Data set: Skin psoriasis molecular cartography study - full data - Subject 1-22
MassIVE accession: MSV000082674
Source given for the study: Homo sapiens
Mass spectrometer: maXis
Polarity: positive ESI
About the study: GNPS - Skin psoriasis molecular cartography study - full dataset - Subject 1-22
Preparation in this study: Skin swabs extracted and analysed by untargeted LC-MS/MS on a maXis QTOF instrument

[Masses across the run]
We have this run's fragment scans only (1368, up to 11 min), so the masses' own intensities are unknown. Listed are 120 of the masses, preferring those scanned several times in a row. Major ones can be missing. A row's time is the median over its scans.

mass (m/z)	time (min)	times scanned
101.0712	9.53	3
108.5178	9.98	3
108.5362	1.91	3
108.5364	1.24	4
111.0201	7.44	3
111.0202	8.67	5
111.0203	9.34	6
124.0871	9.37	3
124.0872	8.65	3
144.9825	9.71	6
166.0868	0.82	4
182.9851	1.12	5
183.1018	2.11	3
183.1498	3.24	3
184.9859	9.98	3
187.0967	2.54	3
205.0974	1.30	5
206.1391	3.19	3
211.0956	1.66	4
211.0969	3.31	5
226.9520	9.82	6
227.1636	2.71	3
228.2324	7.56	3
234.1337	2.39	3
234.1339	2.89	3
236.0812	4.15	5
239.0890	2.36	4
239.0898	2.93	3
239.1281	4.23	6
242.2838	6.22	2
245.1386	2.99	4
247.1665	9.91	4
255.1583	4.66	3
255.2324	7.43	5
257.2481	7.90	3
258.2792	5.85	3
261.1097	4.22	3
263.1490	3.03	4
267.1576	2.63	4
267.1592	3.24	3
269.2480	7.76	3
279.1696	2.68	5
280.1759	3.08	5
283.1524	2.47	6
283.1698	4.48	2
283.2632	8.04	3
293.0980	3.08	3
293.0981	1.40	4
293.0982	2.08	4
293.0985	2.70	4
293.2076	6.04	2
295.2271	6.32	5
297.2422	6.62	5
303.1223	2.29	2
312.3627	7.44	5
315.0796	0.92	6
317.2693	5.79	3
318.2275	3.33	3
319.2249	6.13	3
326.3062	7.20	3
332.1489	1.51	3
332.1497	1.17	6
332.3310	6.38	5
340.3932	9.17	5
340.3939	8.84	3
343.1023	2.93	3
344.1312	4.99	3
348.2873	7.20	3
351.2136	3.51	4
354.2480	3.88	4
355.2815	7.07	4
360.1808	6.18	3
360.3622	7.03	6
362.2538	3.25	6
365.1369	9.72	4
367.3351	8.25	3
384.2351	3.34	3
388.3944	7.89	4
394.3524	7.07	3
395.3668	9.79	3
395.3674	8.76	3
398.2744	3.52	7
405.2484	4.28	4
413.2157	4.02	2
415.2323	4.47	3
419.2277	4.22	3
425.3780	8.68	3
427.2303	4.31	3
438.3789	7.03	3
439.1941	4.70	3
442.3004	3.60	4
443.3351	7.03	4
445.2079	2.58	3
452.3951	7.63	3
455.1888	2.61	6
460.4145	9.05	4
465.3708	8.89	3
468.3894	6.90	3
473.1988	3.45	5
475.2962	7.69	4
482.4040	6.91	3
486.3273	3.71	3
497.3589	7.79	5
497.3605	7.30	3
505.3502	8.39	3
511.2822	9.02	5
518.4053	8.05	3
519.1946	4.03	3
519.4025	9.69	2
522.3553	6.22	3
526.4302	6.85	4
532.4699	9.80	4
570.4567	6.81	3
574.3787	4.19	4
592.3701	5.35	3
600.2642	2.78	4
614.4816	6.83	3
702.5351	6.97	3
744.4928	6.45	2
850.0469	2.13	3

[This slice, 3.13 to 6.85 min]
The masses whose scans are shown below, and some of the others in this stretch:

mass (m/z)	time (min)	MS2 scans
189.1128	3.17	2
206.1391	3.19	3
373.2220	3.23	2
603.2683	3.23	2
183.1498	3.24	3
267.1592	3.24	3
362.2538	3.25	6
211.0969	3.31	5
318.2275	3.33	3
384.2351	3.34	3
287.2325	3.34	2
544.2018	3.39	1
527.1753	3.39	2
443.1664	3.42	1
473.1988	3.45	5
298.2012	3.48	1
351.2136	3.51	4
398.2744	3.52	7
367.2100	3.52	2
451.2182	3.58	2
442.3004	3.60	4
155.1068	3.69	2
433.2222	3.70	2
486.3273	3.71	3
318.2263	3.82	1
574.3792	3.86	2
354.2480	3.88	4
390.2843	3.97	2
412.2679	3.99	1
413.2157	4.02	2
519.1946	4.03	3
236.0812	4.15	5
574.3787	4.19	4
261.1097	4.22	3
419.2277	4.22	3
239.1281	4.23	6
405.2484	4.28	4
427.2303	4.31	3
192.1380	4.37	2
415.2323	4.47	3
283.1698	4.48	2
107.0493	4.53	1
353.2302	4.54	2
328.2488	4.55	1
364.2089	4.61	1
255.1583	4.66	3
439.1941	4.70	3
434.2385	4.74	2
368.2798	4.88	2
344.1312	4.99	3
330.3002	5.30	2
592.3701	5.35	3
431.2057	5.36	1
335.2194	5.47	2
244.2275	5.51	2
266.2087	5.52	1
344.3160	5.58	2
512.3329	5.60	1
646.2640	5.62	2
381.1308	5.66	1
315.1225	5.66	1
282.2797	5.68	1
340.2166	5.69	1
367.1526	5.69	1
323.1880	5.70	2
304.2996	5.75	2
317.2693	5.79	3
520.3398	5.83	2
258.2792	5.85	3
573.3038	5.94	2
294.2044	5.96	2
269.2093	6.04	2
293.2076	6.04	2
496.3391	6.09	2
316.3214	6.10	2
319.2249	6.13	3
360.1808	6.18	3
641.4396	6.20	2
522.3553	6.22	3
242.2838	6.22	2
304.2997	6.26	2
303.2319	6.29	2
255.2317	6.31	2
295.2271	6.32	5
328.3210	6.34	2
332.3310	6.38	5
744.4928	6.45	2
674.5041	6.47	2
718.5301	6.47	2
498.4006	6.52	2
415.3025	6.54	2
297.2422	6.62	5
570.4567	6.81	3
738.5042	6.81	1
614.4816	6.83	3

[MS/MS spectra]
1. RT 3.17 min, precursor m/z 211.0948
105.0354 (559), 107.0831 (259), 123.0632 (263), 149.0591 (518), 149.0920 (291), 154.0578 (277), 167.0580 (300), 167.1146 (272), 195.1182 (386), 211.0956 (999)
Tentative composition C11H15O4+. This scan alone may not settle the call. Some main peaks are unassigned, so the spectrum may be mixed.

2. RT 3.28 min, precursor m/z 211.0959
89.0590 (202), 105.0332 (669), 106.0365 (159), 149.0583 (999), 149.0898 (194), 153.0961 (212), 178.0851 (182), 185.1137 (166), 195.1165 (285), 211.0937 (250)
C11H15O4+; most likely C11H14O4 as [M+H]+. No structure assigned.

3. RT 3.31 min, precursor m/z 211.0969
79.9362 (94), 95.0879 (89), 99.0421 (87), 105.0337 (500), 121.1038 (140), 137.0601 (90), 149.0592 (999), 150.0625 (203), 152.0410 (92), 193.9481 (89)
Likely 2-(2-Hydroxyethoxy)ethyl benzoate, O=C(OCCOCCO)c1ccccc1 (C11H14O4, [M+H]+). This scan alone may not settle the call.
Peak formulas, by exact mass: 105.0337 C7H5O+ benzoyl; 137.0601 C8H9O2+ (loss of C3H6O2); 149.0592 C9H9O2+ (loss of C2H6O2)
Ranked candidates for C11H14O4 [M+H]+: 2-(2-Hydroxyethoxy)ethyl benzoate, O=C(OCCOCCO)c1ccccc1 (71%); none of these (29%)

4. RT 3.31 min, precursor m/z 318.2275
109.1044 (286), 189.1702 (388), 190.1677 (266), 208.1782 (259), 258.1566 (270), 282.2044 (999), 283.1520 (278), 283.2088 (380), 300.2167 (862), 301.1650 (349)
Tentative composition C16H32NO5+. Some main peaks are unassigned, so the spectrum may be mixed.

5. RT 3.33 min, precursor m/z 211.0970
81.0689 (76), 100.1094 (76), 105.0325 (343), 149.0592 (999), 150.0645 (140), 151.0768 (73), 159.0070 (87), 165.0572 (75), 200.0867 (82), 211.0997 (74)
Likely 2-(2-Hydroxyethoxy)ethyl benzoate, O=C(OCCOCCO)c1ccccc1 (C11H14O4, [M+H]+). This scan alone may not settle the call.
Peak formulas, by exact mass: 81.0689 C6H9+; 105.0325 C7H5O+ benzoyl; 149.0592 C9H9O2+ (loss of C2H6O2)
Ranked candidates for C11H14O4 [M+H]+: 2-(2-Hydroxyethoxy)ethyl benzoate, O=C(OCCOCCO)c1ccccc1 (70%); none of these (30%)

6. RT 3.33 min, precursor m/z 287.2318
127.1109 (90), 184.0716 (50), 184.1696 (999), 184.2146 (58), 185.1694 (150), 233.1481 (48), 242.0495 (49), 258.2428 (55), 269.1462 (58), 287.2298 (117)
Likely carboxymethyl-dimethyl-[3-(octanoylamino)propyl]azanium, CCCCCCCC(=O)NCCC[N+](C)(C)CC(=O)[O-] (C15H30N2O3, [M+H]+). This scan alone may not settle the call.
Peak formulas, by exact mass: 127.1109 C8H15O+; 184.1696 C11H22NO+; 287.2298 precursor
Ranked candidates for C15H30N2O3 [M+H]+: carboxymethyl-dimethyl-[3-(octanoylamino)propyl]azanium, CCCCCCCC(=O)NCCC[N+](C)(C)CC(=O)[O-] (76%); none of these (24%)

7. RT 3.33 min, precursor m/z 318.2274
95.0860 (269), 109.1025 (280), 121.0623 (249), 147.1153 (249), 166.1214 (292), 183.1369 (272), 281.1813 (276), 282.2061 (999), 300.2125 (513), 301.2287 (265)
Tentative composition C16H32NO5+. Some main peaks are unassigned, so the spectrum may be mixed.

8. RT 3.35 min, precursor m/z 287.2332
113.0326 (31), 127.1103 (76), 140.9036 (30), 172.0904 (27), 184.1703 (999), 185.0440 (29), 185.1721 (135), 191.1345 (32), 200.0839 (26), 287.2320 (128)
Tentative composition C15H31N2O3+. This scan alone may not settle the call.
Peak formulas, by exact mass: 184.1703 C11H22NO+; 287.2320 precursor
Ranked candidates for C15H30N2O3 [M+H]+: carboxymethyl-dimethyl-[3-(octanoylamino)propyl]azanium, CCCCCCCC(=O)NCCC[N+](C)(C)CC(=O)[O-] (19%); none of these (81%)

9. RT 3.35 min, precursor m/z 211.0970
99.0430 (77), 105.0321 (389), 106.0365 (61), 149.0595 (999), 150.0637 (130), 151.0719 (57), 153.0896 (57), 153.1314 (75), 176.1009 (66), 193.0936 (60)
Likely 2-(2-Hydroxyethoxy)ethyl benzoate, O=C(OCCOCCO)c1ccccc1 (C11H14O4, [M+H]+). This scan alone may not settle the call.
Peak formulas, by exact mass: 99.0430 C5H7O2+; 149.0595 C9H9O2+ (loss of C2H6O2)
Ranked candidates for C11H14O4 [M+H]+: 2-(2-Hydroxyethoxy)ethyl benzoate, O=C(OCCOCCO)c1ccccc1 (75%); none of these (25%)

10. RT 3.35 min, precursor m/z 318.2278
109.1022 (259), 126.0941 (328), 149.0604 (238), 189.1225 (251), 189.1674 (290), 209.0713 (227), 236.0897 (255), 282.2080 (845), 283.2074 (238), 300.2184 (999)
Tentative composition C16H32NO5+. Some main peaks are unassigned, so the spectrum may be mixed.

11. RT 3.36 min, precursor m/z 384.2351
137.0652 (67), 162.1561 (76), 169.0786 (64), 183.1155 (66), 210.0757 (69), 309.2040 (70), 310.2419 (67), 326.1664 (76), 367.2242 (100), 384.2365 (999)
Tentative composition C20H34NO6+. This scan alone may not settle the call.

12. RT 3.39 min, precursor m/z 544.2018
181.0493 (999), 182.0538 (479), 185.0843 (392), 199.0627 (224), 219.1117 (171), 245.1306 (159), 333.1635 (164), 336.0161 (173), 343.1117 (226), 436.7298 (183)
Tentative composition C24H34NO13+.

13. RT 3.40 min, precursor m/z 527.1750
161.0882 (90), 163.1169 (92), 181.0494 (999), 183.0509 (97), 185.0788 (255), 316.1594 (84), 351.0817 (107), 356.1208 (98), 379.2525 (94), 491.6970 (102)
C24H31O13+; most likely C24H30O13 as [M+H]+. No structure assigned. This scan alone may not settle the call.
Peak formulas, by exact mass: 181.0494 C9H9O4+
Ranked candidates for C24H30O13 [M+H]+: COc1cc(C(=O)OCC2OC(Oc3cc(OC)c(OC)c(OC)c3)C(O)C(O)C2O)cc(OC)c1O (16%); none of these (84%)

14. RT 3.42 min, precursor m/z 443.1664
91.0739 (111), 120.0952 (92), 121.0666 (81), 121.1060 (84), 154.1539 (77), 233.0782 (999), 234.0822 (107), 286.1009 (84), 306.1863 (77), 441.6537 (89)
Tentative composition C22H28NaO8+.
Peak formulas, by exact mass: 233.0782 C11H14NaO4+

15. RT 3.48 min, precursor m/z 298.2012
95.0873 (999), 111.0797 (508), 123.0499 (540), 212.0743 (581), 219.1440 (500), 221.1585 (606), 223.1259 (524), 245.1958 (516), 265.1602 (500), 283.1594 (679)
Tentative composition C16H28NO4+. Some main peaks are unassigned, so the spectrum may be mixed.

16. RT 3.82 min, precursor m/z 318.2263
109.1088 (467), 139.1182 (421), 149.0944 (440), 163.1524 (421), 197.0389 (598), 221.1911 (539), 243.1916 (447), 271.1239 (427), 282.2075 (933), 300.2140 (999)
Losses from the precursor: H2O to 300.2140. No formula scored well. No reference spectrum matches.

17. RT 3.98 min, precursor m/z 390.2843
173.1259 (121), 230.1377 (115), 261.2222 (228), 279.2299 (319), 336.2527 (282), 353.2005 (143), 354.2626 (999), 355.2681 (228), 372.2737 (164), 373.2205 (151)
Tentative composition C20H40NO6+.
Peak formulas, by exact mass: 230.1377 C11H20NO4+; 261.2222 C18H29O+; 279.2299 C18H31O2+; 336.2527 C20H34NO3+ (loss of 3 H2O); 354.2626 C20H36NO4+ (loss of 2 H2O); 372.2737 C20H38NO5+ (loss of H2O)
Ranked candidates for C20H39NO6 [M+H]+: sphingofungin B, CCCCCCC(O)CCCCCCC=CC(O)C(O)C(O)C(N)C(=O)O (13%); none of these (87%)

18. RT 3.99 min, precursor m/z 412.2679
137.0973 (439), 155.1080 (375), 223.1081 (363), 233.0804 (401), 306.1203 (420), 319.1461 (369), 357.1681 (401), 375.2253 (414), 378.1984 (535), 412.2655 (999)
Tentative composition C20H39NNaO6+. Another ion of the same compound would help confirm this.

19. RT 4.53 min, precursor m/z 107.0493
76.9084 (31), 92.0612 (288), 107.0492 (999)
Tentative composition C7H7O+. May be an in-source fragment.

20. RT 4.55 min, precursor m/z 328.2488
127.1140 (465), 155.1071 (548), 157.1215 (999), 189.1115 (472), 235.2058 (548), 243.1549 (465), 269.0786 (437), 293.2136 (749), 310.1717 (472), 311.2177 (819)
Low-mass fragments fit 155.1071 C9H15O2+. No formula scored well. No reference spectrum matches.

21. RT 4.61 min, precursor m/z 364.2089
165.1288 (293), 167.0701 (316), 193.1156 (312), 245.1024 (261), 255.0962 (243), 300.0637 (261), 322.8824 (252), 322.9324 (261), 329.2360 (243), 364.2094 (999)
Tentative composition C18H31NNaO5+. Another ion of the same compound would help confirm this. Some main peaks are unassigned, so the spectrum may be mixed.

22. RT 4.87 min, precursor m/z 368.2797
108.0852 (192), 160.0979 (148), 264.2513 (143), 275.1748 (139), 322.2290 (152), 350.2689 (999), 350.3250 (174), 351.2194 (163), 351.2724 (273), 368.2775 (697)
Composition C21H38NO4+; not identified further. Some main peaks are unassigned, so the spectrum may be mixed.

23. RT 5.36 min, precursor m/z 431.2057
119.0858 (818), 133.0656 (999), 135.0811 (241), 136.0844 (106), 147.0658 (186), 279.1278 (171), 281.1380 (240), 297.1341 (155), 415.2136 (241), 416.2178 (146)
Composition C24H31O7+; not identified further.
Peak formulas, by exact mass: 119.0858 C9H11+; 133.0656 C9H9O+; 135.0811 C9H11O+; 147.0658 C6H11O4+; 281.1380 C15H21O5+; 297.1341 C15H21O6+

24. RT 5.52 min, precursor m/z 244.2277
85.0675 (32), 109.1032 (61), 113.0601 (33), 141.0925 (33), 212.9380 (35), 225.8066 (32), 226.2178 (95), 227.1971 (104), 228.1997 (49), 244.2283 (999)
Tentative composition C14H30NO2+.

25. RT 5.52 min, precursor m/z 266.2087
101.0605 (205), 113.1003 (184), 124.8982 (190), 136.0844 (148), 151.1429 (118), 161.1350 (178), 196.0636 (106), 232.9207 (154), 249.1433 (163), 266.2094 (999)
Tentative composition C14H29NNaO2+. Another ion of the same compound would help confirm this.

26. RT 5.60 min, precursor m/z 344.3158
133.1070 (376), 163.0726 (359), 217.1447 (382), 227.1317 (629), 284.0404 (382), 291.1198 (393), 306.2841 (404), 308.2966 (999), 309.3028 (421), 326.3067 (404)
Composition C20H42NO3+; not identified further. Some main peaks are unassigned, so the spectrum may be mixed.

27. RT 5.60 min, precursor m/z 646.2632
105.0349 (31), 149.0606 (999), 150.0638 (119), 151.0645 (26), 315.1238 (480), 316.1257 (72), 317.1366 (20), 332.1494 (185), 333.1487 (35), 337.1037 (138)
[2M+NH4]+ of C18H18O5; best candidate, uncertain: Diethylene glycol dibenzoate, O=C(OCCOCCOC(=O)c1ccccc1)c1ccccc1. Another ion of the same compound would help confirm this.
Peak formulas, by exact mass: 149.0606 C9H9O2+; 315.1238 C18H19O5+; 332.1494 C18H22NO5+

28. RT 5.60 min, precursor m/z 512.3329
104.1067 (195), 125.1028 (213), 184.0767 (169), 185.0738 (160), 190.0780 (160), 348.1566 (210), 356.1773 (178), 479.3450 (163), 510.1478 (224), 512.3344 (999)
Tentative composition C24H51NO8P+. The call may need more than this one scan.

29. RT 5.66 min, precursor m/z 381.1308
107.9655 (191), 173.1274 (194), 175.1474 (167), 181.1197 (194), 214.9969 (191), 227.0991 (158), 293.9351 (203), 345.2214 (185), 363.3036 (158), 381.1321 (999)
Tentative composition C20H22NaO6+. Some main peaks are unassigned, so the spectrum may be mixed.

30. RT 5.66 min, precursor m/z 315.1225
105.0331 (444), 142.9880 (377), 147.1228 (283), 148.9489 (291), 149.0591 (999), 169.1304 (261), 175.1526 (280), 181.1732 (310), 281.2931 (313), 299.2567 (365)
Comes out with scan 27, and the two masses fit one molecule, C18H18O5, as [2M+NH4]+ there and [M+H]+ here. So this ion is probably C18H19O5+.

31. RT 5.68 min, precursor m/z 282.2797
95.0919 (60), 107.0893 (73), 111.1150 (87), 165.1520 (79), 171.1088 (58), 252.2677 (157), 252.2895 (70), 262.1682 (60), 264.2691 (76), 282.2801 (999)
Tentative composition C18H36NO+.

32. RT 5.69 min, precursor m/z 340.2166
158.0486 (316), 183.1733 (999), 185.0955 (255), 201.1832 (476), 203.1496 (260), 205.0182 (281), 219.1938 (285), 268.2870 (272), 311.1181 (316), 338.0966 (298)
Tentative composition C15H34NO5S+.

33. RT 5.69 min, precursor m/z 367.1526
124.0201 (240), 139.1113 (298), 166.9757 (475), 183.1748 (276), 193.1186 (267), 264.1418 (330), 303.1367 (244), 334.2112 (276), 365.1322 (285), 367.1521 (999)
Losses from the precursor: CH2O2 + H2O to 303.1367. No formula scored well. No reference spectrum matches.

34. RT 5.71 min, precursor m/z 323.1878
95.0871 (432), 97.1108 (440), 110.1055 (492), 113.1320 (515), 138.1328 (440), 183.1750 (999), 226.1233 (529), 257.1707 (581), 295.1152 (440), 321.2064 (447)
Low-mass fragments fit 113.1320 C8H17+. No formula scored well. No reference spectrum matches.

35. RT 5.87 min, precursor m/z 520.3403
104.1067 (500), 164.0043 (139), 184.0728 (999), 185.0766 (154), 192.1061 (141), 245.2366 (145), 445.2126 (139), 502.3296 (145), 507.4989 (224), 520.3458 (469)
Lipid: LPC 18:2 (C26H50NO7P, [M+H]+). Double-bond position and branching are not determined.
Peak formulas, by exact mass: 104.1067 C5H14NO+; 184.0728 C5H15NO4P+; 502.3296 C26H49NO6P+ (loss of H2O)

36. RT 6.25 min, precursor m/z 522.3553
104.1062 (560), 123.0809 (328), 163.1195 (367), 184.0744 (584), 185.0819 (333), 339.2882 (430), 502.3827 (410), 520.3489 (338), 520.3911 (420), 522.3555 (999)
lysophosphatidylcholine; LPC 18:1; C26H52NO7P; [M+H]+.
Peak formulas, by exact mass: 104.1062 C5H14NO+; 123.0809 C8H11O+; 185.0819 C9H13O4+; 339.2882 C21H39O3+; 522.3555 precursor

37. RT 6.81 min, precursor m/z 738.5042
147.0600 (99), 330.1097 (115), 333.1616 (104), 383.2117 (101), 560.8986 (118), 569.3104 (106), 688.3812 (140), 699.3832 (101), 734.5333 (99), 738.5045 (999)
Precursor ion composition C41H73NO8P+; no structure assigned.
Peak formulas, by exact mass: 569.3104 C29H48NO8P+•; 738.5045 precursor

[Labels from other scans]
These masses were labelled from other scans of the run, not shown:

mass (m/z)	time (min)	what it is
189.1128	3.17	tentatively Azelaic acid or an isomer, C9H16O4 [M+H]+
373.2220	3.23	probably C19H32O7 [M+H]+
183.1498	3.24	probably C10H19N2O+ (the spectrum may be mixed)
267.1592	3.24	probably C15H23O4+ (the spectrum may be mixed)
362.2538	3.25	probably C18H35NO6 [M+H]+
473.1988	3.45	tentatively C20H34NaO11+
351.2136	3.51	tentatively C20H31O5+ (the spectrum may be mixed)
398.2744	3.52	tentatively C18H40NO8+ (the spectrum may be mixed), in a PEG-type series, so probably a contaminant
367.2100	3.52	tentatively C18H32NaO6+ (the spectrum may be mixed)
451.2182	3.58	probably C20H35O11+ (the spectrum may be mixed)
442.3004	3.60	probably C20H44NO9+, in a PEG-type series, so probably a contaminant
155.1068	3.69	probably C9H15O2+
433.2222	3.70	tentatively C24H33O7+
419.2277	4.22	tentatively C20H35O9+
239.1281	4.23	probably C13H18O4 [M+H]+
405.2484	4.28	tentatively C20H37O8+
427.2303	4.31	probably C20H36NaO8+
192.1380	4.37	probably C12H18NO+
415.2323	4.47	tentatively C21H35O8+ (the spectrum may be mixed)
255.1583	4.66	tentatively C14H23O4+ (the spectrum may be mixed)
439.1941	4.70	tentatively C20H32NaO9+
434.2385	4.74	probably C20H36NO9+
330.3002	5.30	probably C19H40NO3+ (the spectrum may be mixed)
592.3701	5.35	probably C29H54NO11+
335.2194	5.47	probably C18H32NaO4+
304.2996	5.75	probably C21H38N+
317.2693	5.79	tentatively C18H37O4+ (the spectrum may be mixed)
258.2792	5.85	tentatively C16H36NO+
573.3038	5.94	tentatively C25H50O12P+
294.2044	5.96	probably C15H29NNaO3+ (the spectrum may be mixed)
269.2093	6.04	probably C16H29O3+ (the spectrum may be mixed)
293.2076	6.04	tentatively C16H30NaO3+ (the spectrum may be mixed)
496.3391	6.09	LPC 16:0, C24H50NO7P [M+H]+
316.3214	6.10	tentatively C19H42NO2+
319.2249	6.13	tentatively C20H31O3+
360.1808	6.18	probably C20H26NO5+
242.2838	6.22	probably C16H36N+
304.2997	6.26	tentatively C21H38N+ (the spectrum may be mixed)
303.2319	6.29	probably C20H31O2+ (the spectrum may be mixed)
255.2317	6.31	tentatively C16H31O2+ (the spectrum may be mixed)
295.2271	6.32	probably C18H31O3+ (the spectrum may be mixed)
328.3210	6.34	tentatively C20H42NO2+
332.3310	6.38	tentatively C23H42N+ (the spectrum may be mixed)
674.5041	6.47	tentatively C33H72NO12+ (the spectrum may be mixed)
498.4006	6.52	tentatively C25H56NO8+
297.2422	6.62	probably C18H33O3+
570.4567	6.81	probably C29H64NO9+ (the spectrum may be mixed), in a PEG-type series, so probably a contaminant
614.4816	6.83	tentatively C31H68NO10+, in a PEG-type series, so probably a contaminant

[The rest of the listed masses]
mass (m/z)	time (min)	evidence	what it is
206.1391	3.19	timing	probably [M+NH4]+ of the molecule that gives 189.1128 (tentatively Azelaic acid or an isomer)
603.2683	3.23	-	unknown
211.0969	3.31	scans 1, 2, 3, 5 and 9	likely 2-(2-Hydroxyethoxy)ethyl benzoate, C11H14O4 [M+H]+, usually a lab contaminant
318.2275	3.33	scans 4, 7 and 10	tentatively C16H32NO5+ (the spectrum may be mixed)
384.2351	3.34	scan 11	tentatively C20H34NO6+
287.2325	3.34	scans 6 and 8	likely carboxymethyl-dimethyl-[3-(octanoylamino)propyl]azanium, C15H30N2O3 [M+H]+, usually a lab contaminant
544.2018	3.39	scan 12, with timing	probably [M+NH4]+ of the molecule that gives 527.1753 (C24H30O13)
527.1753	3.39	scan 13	probably C24H30O13 [M+H]+
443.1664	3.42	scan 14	tentatively C22H28NaO8+
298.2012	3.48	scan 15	tentatively C16H28NO4+ (the spectrum may be mixed)
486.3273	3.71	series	likely a PEG-type polymer or detergent, in a series 44.026 Da apart in neutral mass
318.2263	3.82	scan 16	unknown
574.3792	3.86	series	likely a PEG-type polymer or detergent, in a series 44.026 Da apart in neutral mass
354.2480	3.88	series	likely a PEG-type polymer or detergent, in a series 44.026 Da apart in neutral mass
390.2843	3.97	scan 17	tentatively C20H40NO6+
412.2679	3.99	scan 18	tentatively C20H39NNaO6+
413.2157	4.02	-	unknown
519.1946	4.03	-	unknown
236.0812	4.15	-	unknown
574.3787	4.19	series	likely a PEG-type polymer or detergent, in a series 44.026 Da apart in neutral mass
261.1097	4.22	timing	probably [M+Na]+ of the molecule that gives 239.1281 (C13H18O4)
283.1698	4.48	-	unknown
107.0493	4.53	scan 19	tentatively C7H7O+
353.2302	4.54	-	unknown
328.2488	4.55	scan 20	unknown
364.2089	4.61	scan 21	tentatively C18H31NNaO5+ (the spectrum may be mixed)
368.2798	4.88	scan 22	probably C21H38NO4+ (the spectrum may be mixed)
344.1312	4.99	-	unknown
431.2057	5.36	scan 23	C24H31O7+
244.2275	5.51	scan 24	tentatively C14H30NO2+
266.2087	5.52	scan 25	tentatively C14H29NNaO2+
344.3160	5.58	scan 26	probably C20H42NO3+ (the spectrum may be mixed)
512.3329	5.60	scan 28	tentatively C24H51NO8P+
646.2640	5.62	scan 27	tentatively Diethylene glycol dibenzoate, C18H18O5 [2M+NH4]+, usually a lab contaminant
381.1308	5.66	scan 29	tentatively C20H22NaO6+ (the spectrum may be mixed)
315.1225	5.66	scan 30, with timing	probably [M+H]+ of the molecule that gives 646.2640 (tentatively Diethylene glycol dibenzoate), usually a lab contaminant
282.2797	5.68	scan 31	tentatively C18H36NO+
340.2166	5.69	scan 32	tentatively C15H34NO5S+
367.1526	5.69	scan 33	unknown
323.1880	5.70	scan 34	unknown
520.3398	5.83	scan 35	LPC 18:2, C26H50NO7P [M+H]+
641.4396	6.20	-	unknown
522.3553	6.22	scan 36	LPC 18:1, C26H52NO7P [M+H]+
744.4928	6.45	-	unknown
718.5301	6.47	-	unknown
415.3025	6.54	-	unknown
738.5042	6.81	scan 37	C41H73NO8P+

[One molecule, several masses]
- At 3.17 min, 2 masses probably come from one molecule, tentatively Azelaic acid or an isomer (C9H16O4): 189.1128 [M+H]+ and 206.1391 [M+NH4]+.
- At 3.39 min, 2 masses probably come from one molecule, C24H30O13: 527.1753 [M+H]+ and 544.2018 [M+NH4]+.
- At 4.23 min, 2 masses probably come from one molecule, C13H18O4: 239.1281 [M+H]+ and 261.1097 [M+Na]+.
- At 5.62 min, 2 masses probably come from one molecule, tentatively Diethylene glycol dibenzoate (C18H18O5), usually a lab contaminant: 646.2640 [2M+NH4]+ and 315.1225 [M+H]+.